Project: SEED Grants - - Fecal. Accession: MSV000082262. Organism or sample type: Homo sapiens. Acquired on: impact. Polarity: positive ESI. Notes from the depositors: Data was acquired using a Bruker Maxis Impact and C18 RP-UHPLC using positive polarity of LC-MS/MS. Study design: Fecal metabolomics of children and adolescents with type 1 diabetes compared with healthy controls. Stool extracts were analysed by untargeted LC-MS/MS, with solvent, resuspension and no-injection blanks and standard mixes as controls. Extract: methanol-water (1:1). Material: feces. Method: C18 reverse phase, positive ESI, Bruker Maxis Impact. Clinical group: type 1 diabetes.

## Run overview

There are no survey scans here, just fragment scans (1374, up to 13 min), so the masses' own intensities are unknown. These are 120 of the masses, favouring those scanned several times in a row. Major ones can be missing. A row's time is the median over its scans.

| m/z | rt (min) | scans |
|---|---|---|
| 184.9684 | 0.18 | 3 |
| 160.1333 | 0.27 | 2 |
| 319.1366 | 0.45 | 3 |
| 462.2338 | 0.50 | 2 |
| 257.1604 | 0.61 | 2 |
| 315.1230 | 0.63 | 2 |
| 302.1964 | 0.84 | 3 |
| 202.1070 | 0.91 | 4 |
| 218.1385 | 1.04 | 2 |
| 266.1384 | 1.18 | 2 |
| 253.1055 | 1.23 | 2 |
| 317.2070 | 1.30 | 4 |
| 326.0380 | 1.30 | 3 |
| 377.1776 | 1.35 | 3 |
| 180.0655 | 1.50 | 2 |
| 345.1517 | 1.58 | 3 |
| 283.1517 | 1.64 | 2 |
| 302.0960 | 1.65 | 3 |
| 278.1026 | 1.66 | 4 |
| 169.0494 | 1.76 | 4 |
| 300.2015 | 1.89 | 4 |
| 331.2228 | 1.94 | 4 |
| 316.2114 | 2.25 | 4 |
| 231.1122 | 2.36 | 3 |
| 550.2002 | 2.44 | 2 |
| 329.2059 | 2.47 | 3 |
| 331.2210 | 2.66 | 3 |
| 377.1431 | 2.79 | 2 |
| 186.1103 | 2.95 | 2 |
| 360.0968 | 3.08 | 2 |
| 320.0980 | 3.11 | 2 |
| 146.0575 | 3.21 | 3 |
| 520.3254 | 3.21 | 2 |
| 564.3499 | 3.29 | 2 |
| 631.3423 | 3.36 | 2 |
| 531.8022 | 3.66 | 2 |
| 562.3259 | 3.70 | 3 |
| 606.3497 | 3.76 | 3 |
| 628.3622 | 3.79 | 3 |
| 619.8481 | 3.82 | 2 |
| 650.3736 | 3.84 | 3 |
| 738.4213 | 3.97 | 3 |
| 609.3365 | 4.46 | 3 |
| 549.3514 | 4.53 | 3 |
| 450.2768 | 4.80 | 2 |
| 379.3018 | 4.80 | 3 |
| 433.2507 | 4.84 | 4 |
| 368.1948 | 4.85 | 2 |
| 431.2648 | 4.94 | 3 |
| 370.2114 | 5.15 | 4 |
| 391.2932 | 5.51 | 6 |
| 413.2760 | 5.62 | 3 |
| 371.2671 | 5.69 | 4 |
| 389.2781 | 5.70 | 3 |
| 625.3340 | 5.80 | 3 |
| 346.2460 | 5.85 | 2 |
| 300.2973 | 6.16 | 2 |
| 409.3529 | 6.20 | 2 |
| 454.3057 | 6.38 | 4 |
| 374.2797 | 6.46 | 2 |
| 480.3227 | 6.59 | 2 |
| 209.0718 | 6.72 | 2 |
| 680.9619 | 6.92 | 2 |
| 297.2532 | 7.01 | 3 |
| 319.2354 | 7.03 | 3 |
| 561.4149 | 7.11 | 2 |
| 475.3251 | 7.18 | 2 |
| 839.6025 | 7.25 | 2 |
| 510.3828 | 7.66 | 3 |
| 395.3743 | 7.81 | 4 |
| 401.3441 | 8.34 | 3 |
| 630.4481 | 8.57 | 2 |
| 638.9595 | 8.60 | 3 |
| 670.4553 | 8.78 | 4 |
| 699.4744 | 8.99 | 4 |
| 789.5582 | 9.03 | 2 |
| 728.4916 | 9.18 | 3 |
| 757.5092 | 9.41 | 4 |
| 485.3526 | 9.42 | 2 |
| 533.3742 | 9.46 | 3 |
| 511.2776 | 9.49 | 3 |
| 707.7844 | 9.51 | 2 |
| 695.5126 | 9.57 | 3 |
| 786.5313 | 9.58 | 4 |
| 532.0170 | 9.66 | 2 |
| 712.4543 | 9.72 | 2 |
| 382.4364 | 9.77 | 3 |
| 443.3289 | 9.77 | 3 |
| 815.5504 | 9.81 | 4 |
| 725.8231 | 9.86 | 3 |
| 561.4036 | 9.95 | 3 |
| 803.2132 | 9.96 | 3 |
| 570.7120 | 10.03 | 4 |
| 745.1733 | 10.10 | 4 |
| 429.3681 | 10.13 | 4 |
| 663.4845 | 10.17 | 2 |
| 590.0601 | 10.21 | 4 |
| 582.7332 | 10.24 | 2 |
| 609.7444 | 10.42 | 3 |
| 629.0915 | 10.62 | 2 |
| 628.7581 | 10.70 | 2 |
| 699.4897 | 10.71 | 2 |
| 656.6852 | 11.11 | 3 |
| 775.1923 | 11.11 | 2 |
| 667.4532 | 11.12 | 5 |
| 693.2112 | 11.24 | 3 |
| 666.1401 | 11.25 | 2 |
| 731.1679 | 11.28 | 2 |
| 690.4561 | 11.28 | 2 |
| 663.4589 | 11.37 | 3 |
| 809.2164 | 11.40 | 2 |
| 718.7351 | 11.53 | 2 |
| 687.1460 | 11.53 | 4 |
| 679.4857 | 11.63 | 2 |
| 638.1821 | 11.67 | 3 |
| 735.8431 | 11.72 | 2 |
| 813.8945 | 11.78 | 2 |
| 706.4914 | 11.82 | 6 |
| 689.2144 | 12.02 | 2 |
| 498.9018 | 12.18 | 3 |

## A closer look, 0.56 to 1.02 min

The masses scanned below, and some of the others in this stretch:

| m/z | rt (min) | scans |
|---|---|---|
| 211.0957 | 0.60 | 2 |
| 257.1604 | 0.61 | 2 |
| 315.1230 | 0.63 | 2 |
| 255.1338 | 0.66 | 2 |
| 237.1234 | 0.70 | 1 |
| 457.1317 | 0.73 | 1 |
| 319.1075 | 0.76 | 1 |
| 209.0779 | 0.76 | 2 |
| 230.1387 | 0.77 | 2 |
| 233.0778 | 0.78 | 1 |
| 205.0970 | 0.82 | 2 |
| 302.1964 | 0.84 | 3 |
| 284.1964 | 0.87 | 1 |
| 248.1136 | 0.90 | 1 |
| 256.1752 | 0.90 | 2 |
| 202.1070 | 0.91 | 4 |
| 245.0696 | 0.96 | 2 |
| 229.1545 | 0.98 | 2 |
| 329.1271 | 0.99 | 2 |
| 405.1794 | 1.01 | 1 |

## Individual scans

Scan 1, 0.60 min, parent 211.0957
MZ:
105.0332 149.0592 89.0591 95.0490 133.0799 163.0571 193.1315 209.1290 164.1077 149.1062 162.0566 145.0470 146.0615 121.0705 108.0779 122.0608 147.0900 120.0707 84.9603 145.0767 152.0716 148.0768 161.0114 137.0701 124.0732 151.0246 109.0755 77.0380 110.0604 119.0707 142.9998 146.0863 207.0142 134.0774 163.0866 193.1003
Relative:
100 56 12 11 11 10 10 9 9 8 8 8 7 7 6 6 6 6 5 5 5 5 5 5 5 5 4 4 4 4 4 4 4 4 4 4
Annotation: Ion formula probably C11H15O4+. Confidence 0.55.
Chance of each structure for C11H14O4 [M+H]+:
- 0.32 2-(2-Hydroxyethoxy)ethyl benzoate, O=C(OCCOCCO)c1ccccc1
- 0.68 none of these
Annotated peaks:
- m/z 77.0380 C6H5+
- m/z 89.0591 C4H9O2+
- m/z 95.0490 C6H7O+
- m/z 105.0332 C7H5O+
- m/z 119.0707 C5H11O3+ (C6H4O lost)
- m/z 149.0592 C9H9O2+ (C2H6O2 lost)

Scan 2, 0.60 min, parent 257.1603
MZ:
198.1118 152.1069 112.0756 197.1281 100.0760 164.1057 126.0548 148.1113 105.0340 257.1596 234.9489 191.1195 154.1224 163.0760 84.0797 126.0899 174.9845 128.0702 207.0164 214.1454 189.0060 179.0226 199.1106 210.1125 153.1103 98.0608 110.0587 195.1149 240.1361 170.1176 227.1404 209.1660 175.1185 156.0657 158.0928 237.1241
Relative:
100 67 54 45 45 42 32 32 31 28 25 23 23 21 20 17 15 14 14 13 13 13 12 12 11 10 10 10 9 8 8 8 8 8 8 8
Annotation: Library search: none. Tentative formulas, best first: C11H21N4O3+, score 0.85. If right, neutral C11H20N4O3, [M+H]+. Assuming C11H21N4O3+: fragment formulas: 240.1361 C11H18N3O3+, 198.1118 C10H16NO3+, 197.1281 C10H17N2O2+, 195.1149 C10H15N2O2+, 175.1185 C6H15N4O2+, 170.1176 C9H16NO2+, 158.0928 C6H12N3O2+, 156.0657 C7H10NO3+, 154.1224 C9H16NO+, 152.1069 C9H14NO+, 148.1113 C10H14N+, 128.0702 C6H10NO2+, 126.0548 C6H8NO2+, 112.0756 C6H10NO+, 105.0340 C7H5O+, 100.0760 C5H10NO+, 98.0608 C5H8NO+, 84.0797 C5H10N+.

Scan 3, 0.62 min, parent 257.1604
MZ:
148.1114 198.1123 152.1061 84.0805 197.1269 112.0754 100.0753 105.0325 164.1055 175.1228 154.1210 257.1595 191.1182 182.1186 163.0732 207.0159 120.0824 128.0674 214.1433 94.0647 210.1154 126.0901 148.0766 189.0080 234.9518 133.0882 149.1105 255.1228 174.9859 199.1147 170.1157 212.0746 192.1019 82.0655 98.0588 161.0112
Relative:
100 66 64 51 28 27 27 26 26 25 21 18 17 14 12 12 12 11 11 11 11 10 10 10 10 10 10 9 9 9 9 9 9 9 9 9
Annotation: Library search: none. Tentative formulas, best first: C11H21N4O3+, score 0.19. Fragments with one fitting formula: 84.0805 C5H10N+. Possible markers: 84.0805 (lysine or pipecolate immonium).

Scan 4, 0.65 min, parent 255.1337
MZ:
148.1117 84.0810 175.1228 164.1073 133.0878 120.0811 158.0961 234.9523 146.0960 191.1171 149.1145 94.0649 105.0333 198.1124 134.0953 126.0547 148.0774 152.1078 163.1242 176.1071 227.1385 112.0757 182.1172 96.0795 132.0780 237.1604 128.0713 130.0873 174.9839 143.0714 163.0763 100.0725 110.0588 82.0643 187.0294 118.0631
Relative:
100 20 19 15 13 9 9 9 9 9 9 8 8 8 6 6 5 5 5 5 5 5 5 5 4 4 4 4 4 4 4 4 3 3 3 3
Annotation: Ion formula C12H19N2O4+; adduct and structure open. Another ion of the same compound would help confirm this. Confidence 0.96.
Annotated peaks:
- m/z 84.0810 C5H10N+
- m/z 94.0649 C6H8N+
- m/z 96.0795 C6H10N+
- m/z 105.0333 C7H5O+
- m/z 112.0757 C6H10NO+
- m/z 120.0811 C8H10N+
- m/z 126.0547 C6H8NO2+
- m/z 128.0713 C6H10NO2+
- m/z 130.0873 C6H12NO2+
- m/z 133.0878 C6H13O3+
- m/z 134.0953 C9H12N+
- m/z 146.0960 C10H12N+
- m/z 148.0774 C9H10NO+
- m/z 148.1117 C10H14N+
- m/z 152.1078 C9H14NO+
- m/z 158.0961 C11H12N+
- m/z 163.1242 C10H15N2+ (C2H4O4 lost)
- m/z 164.1073 C10H14NO+ (C2H5NO3 lost)
- m/z 175.1228 C11H15N2+ (CH4O4 lost)
- m/z 176.1071 C11H14NO+ (CH5NO3 lost)
- m/z 182.1172 C10H16NO2+ (C2H3NO2 lost)
- m/z 191.1171 C11H15N2O+ (CH2O2 + H2O lost)
- m/z 198.1124 C10H16NO3+ (C2H3NO lost)
- m/z 227.1385 C11H19N2O3+ (CO lost)

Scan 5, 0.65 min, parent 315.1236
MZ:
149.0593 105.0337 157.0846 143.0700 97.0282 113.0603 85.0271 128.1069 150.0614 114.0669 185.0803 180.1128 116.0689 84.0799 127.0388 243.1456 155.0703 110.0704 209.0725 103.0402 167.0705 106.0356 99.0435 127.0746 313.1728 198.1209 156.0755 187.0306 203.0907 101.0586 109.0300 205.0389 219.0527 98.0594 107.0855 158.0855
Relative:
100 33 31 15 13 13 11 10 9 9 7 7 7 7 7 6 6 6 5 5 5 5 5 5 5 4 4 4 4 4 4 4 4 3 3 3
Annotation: [M+H]+ of C18H18O5; best candidate, uncertain: Diethylene glycol dibenzoate, O=C(OCCOCCOC(=O)c1ccccc1)c1ccccc1. Confidence 0.50.
Chance of each structure for C18H18O5 [M+H]+:
- 0.50 Diethylene glycol dibenzoate, O=C(OCCOCCOC(=O)c1ccccc1)c1ccccc1
- 0.50 none of these
Annotated peaks:
- m/z 85.0271 C4H5O2+
- m/z 97.0282 C5H5O2+
- m/z 99.0435 C5H7O2+
- m/z 103.0402 C4H7O3+
- m/z 105.0337 C7H5O+
- m/z 113.0603 C6H9O2+
- m/z 127.0388 C6H7O3+
- m/z 127.0746 C7H11O2+
- m/z 143.0700 C7H11O3+
- m/z 149.0593 C9H9O2+
- m/z 155.0703 C8H11O3+
- m/z 157.0846 C8H13O3+
- m/z 167.0705 C9H11O3+
- m/z 185.0803 C9H13O4+

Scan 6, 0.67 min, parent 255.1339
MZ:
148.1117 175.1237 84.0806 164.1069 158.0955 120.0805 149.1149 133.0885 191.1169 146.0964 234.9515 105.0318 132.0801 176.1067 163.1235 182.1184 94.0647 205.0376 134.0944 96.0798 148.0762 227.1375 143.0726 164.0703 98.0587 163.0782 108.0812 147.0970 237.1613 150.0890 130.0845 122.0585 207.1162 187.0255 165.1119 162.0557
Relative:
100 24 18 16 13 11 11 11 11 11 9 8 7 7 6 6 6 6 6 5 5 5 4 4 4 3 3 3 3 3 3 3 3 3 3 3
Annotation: Likely formula C12H18N2O4 ([M+H]+, ion C12H19N2O4+). Confidence 0.87.
Annotated peaks:
- m/z 84.0806 C5H10N+
- m/z 94.0647 C6H8N+
- m/z 96.0798 C6H10N+
- m/z 120.0805 C8H10N+
- m/z 132.0801 C9H10N+
- m/z 146.0964 C10H12N+
- m/z 148.0762 C9H10NO+
- m/z 148.1117 C10H14N+
- m/z 158.0955 C11H12N+
- m/z 163.1235 C10H15N2+ (C2H4O4 lost)
- m/z 164.1069 C10H14NO+ (C2H5NO3 lost)
- m/z 175.1237 C11H15N2+ (CH4O4 lost)
- m/z 176.1067 C11H14NO+ (CH5NO3 lost)
- m/z 182.1184 C10H16NO2+ (C2H3NO2 lost)
- m/z 191.1169 C11H15N2O+ (CH2O2 + H2O lost)
- m/z 227.1375 C11H19N2O3+ (CO lost)

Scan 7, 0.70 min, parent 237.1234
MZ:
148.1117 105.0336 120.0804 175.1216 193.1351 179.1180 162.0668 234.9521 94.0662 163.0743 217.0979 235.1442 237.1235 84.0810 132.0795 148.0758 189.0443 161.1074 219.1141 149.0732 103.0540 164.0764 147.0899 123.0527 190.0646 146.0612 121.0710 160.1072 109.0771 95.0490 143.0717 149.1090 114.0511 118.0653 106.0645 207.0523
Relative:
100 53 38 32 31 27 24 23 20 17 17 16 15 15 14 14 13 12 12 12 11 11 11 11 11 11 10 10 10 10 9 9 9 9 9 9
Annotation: Ion formula probably C12H17N2O3+. A better scan would help confirm this. Confidence 0.76.
Annotated peaks:
- m/z 84.0810 C5H10N+
- m/z 94.0662 C6H8N+
- m/z 95.0490 C6H7O+
- m/z 103.0540 C8H7+
- m/z 105.0336 C7H5O+
- m/z 106.0645 C7H8N+
- m/z 109.0771 C6H9N2+
- m/z 118.0653 C8H8N+
- m/z 120.0804 C8H10N+
- m/z 132.0795 C9H10N+
- m/z 143.0717 C7H11O3+ (C5H6N2 lost)
- m/z 146.0612 C9H8NO+ (C3H9NO2 lost)
- m/z 148.0758 C9H10NO+ (C3H7NO2 lost)
- m/z 148.1117 C10H14N+ (C2H3NO3 lost)
- m/z 149.1090 C9H13N2+ (C3H4O3 lost)
- m/z 161.1074 C10H13N2+ (C2H4O3 lost)
- m/z 163.0743 C10H11O2+ (C2H6N2O lost)
- m/z 175.1216 C11H15N2+ (CH2O3 lost)
- m/z 179.1180 C10H15N2O+ (C2H2O2 lost)
- m/z 193.1351 C11H17N2O+ (CO2 lost)
- m/z 219.1141 C12H15N2O2+ (H2O lost)
- m/z 237.1235 C12H17N2O3+ (precursor)

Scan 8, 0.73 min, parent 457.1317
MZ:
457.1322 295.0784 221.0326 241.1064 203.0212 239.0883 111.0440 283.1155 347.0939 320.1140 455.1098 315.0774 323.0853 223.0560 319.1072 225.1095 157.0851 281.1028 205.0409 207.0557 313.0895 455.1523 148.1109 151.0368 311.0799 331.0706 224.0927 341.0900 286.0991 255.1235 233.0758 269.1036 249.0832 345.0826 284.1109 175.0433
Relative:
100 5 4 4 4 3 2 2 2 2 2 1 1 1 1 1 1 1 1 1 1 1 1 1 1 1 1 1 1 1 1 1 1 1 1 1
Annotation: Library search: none. Formula: undetermined. Losses from the precursor: C6H10O5 to 295.0784, C6H8O6 to 281.1028.

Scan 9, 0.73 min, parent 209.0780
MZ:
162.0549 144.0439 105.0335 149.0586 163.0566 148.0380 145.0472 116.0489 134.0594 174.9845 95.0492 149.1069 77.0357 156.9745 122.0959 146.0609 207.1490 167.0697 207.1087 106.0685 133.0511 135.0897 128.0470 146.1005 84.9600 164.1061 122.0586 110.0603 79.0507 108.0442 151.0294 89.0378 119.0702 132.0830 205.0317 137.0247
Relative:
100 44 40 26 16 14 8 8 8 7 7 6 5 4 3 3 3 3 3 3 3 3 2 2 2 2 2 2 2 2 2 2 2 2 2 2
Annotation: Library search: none. Formula: undetermined.

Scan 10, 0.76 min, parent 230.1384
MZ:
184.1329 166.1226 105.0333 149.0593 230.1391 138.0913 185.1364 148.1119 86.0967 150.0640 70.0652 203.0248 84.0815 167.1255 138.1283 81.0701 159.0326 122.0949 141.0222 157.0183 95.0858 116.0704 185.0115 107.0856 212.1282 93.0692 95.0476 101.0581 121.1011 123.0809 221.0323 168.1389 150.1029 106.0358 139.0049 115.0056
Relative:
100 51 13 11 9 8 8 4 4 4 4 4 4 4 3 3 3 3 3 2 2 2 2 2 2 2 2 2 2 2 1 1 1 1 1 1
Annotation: Likely formula C11H19NO4 ([M+H]+, ion C11H20NO4+). Confidence 0.94. Likely class: Carboxylic acids and derivatives.
Annotated peaks:
- m/z 70.0652 C4H8N+
- m/z 86.0967 C5H12N+
- m/z 105.0333 C7H5O+
- m/z 138.0913 C8H12NO+ (C3H8O3 lost)
- m/z 148.1119 C10H14N+
- m/z 149.0593 C9H9O2+
- m/z 166.1226 C10H16NO+ (CH2O2 + H2O lost)
- m/z 184.1329 C10H18NO2+ (CH2O2 lost)
- m/z 230.1391 C11H20NO4+ (precursor)

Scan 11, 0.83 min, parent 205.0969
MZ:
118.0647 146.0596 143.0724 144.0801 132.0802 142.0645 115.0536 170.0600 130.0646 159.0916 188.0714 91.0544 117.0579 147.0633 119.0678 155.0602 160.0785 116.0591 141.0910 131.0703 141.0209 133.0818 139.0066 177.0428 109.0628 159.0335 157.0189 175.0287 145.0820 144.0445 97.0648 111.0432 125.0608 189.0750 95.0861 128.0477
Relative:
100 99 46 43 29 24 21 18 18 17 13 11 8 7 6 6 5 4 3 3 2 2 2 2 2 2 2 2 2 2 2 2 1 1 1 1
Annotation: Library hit: Tryptophan; C11H12N2O2; [M+H]+; NC(Cc1c[nH]c2ccccc12)C(=O)O.
Annotated peaks:
- m/z 91.0544 C7H7+
- m/z 115.0536 C9H7+ (C2H6N2O2 lost)
- m/z 118.0647 C8H8N+ from *c1c[nH]c2ccccc12
- m/z 130.0646 C9H8N+ indolylmethyl (quinolinium)
- m/z 132.0802 C9H10N+ from *Cc1c[nH]c2ccccc12
- m/z 142.0645 C10H8N+ (CH5NO2 lost)
- m/z 144.0801 C10H10N+ (CH3NO2 lost)
- m/z 146.0596 C9H8NO+ (C2H5NO lost)
- m/z 159.0916 C10H11N2+ tryptophan immonium
- m/z 170.0600 C11H8NO+ (H2O + NH3 lost)
- m/z 188.0714 C11H10NO2+ (NH3 lost)

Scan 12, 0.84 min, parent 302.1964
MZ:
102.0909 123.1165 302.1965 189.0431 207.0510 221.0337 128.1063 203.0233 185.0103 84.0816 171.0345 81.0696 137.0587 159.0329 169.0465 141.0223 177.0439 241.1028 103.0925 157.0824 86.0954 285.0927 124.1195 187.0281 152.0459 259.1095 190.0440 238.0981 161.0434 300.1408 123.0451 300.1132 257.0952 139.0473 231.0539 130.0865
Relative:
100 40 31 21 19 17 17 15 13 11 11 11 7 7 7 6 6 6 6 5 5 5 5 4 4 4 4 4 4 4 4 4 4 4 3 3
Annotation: Ion formula probably C15H28NO5+. Confidence 0.56.
Chance of each structure for C15H27NO5 [M+H]+:
- 0.15 CC1(C)CC(OC(=O)CCC(=O)O)CC(C)(C)N1CCO
- 0.08 CCON1C(C)(C)CC(OC(=O)CCC(=O)O)CC1(C)C
- 0.77 none of these
Annotated peaks:
- m/z 81.0696 C6H9+
- m/z 84.0816 C5H10N+
- m/z 86.0954 C5H12N+
- m/z 102.0909 C5H12NO+
- m/z 123.1165 C9H15+
- m/z 128.1063 C7H14NO+
- m/z 137.0587 C8H9O2+
- m/z 302.1965 C15H28NO5+ (precursor)

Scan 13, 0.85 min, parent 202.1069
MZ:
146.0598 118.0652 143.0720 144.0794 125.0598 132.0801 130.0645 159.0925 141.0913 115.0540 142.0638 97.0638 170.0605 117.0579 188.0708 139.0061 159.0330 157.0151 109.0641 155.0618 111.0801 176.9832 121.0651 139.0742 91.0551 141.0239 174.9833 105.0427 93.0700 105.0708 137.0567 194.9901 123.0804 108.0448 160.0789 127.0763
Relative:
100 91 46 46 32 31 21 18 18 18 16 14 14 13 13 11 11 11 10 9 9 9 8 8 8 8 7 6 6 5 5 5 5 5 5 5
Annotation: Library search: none. Tentative formulas, best first: C9H16NO4+, score 0.70. Assuming C9H16NO4+: fragment formulas: 143.0720 C7H11O3+, 141.0913 C8H13O2+, 139.0742 C8H11O2+, 130.0645 C9H8N+, 127.0763 C7H11O2+, 125.0598 C7H9O2+, 123.0804 C8H11O+, 121.0651 C8H9O+, 118.0652 C8H8N+, 111.0801 C7H11O+, 109.0641 C7H9O+, 108.0448 C6H6NO+, 105.0708 C8H9+, 97.0638 C6H9O+, 93.0700 C7H9+, 91.0551 C7H7+.

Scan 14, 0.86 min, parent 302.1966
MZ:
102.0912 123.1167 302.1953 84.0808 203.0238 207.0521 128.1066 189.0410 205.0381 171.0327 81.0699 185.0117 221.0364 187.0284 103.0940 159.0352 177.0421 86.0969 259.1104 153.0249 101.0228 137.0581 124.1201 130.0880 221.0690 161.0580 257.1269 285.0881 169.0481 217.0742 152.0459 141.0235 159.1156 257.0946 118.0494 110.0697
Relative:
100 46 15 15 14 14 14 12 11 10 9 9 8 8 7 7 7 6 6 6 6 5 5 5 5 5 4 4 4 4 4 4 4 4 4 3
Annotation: Likely formula C15H27NO5 ([M+H]+, ion C15H28NO5+). Confidence 0.76.
Chance of each structure for C15H27NO5 [M+H]+:
- 0.15 CC1(C)CC(OC(=O)CCC(=O)O)CC(C)(C)N1CCO
- 0.10 CCON1C(C)(C)CC(OC(=O)CCC(=O)O)CC1(C)C
- 0.75 none of these
Annotated peaks:
- m/z 81.0699 C6H9+
- m/z 84.0808 C5H10N+
- m/z 86.0969 C5H12N+
- m/z 101.0228 C4H5O3+
- m/z 102.0912 C5H12NO+
- m/z 123.1167 C9H15+
- m/z 128.1066 C7H14NO+
- m/z 130.0880 C6H12NO2+
- m/z 137.0581 C8H9O2+
- m/z 302.1953 C15H28NO5+ (precursor)

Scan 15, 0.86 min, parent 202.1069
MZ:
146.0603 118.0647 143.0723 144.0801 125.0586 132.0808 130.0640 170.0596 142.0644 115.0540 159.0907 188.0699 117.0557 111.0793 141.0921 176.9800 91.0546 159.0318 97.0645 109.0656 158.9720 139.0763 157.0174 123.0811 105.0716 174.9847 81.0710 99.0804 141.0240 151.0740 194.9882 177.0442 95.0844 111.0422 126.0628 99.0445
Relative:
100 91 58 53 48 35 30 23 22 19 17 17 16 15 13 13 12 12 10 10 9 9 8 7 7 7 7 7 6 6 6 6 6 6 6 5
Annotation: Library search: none. Tentative formulas, best first: C9H16NO4+, score 0.75. Assuming C9H16NO4+: assigned product ions: 143.0723 C7H11O3+, 141.0921 C8H13O2+, 139.0763 C8H11O2+, 130.0640 C9H8N+, 125.0586 C7H9O2+, 123.0811 C8H11O+, 118.0647 C8H8N+, 117.0557 C5H9O3+, 111.0793 C7H11O+, 109.0656 C7H9O+, 105.0716 C8H9+, 99.0804 C6H11O+, 99.0445 C5H7O2+, 97.0645 C6H9O+, 95.0844 C7H11+, 91.0546 C7H7+, 81.0710 C6H9+.

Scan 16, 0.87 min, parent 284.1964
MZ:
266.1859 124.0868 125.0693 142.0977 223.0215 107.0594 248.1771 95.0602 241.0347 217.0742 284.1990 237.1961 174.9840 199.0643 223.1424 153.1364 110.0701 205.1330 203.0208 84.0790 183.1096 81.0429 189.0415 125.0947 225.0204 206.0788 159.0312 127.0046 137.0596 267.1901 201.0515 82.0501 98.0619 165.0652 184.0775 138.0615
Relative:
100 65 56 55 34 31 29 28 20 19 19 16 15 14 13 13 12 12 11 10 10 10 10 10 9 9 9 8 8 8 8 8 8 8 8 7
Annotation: Ion formula probably C14H26N3O3+. Confidence 0.55.
Annotated peaks:
- m/z 95.0602 C5H7N2+
- m/z 98.0619 C5H8NO+
- m/z 107.0594 C6H7N2+
- m/z 110.0701 C5H8N3+
- m/z 124.0868 C6H10N3+
- m/z 125.0693 C6H9N2O+
- m/z 137.0596 C8H9O2+
- m/z 142.0977 C6H12N3O+
- m/z 205.1330 C12H17N2O+
- m/z 223.1424 C12H19N2O2+ (C2H7NO lost)
- m/z 248.1771 C14H22N3O+ (2 H2O lost)
- m/z 266.1859 C14H24N3O2+ (H2O lost)
- m/z 284.1990 C14H26N3O3+ (precursor)

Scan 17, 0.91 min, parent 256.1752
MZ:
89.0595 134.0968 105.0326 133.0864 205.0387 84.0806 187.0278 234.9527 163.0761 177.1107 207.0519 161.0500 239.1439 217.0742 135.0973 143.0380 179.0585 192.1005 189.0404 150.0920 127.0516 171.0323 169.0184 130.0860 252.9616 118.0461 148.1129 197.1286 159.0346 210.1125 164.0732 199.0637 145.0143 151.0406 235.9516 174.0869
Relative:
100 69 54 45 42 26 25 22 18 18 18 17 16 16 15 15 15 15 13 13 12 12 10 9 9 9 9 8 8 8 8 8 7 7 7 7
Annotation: Ion formula probably C10H26NO6+. A better scan would help confirm this. Confidence 0.70.
Annotated peaks:
- m/z 89.0595 C4H9O2+
- m/z 105.0326 C7H5O+
- m/z 133.0864 C6H13O3+
- m/z 177.1107 C8H17O4+

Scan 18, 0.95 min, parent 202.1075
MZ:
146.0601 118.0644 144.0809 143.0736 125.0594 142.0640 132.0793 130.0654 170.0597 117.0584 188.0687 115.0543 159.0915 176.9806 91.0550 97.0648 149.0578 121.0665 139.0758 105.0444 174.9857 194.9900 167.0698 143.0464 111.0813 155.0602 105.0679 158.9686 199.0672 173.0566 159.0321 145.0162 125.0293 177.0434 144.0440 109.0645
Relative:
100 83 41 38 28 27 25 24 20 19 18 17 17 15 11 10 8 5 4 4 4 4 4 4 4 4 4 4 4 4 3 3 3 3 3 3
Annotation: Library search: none. Formula: undetermined.

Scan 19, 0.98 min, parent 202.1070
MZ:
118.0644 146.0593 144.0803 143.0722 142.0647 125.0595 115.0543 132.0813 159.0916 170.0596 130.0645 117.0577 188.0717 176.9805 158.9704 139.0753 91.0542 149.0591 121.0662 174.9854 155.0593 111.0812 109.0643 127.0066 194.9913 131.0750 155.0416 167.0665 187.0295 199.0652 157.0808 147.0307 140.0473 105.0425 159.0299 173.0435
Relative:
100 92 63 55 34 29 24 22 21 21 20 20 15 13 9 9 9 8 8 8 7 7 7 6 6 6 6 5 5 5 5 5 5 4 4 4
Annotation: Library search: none. Tentative formulas, best first: C9H16NO4+, score 0.87. Assuming C9H16NO4+: assigned ions: 149.0591 C9H9O2+, 143.0722 C7H11O3+, 139.0753 C8H11O2+, 130.0645 C9H8N+, 125.0595 C7H9O2+, 121.0662 C8H9O+, 118.0644 C8H8N+, 111.0812 C7H11O+, 109.0643 C7H9O+, 91.0542 C7H7+.

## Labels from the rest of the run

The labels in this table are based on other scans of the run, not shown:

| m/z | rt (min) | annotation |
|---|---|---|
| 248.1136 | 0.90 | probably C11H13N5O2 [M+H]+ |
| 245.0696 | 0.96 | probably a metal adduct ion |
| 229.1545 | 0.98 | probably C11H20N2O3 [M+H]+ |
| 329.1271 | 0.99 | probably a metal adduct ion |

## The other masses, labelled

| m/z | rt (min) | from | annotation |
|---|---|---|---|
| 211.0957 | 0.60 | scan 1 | tentatively C11H15O4+ |
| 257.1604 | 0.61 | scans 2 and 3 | no label |
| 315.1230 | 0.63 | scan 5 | tentatively Diethylene glycol dibenzoate, C18H18O5 [M+H]+, usually a lab contaminant |
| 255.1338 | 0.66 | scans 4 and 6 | probably C12H18N2O4 [M+H]+ |
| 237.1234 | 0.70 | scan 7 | tentatively C12H17N2O3+ |
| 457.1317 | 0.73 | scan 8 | no label |
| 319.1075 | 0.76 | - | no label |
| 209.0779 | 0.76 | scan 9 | no label |
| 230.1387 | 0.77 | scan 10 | probably C11H19NO4 [M+H]+ |
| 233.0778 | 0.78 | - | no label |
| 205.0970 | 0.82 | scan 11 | putatively Tryptophan, C11H12N2O2 [M+H]+ |
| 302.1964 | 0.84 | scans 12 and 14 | probably C15H27NO5 [M+H]+ |
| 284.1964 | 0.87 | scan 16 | tentatively C14H26N3O3+ |
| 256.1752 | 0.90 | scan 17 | tentatively C10H26NO6+ |
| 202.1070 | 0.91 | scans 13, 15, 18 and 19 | no label |
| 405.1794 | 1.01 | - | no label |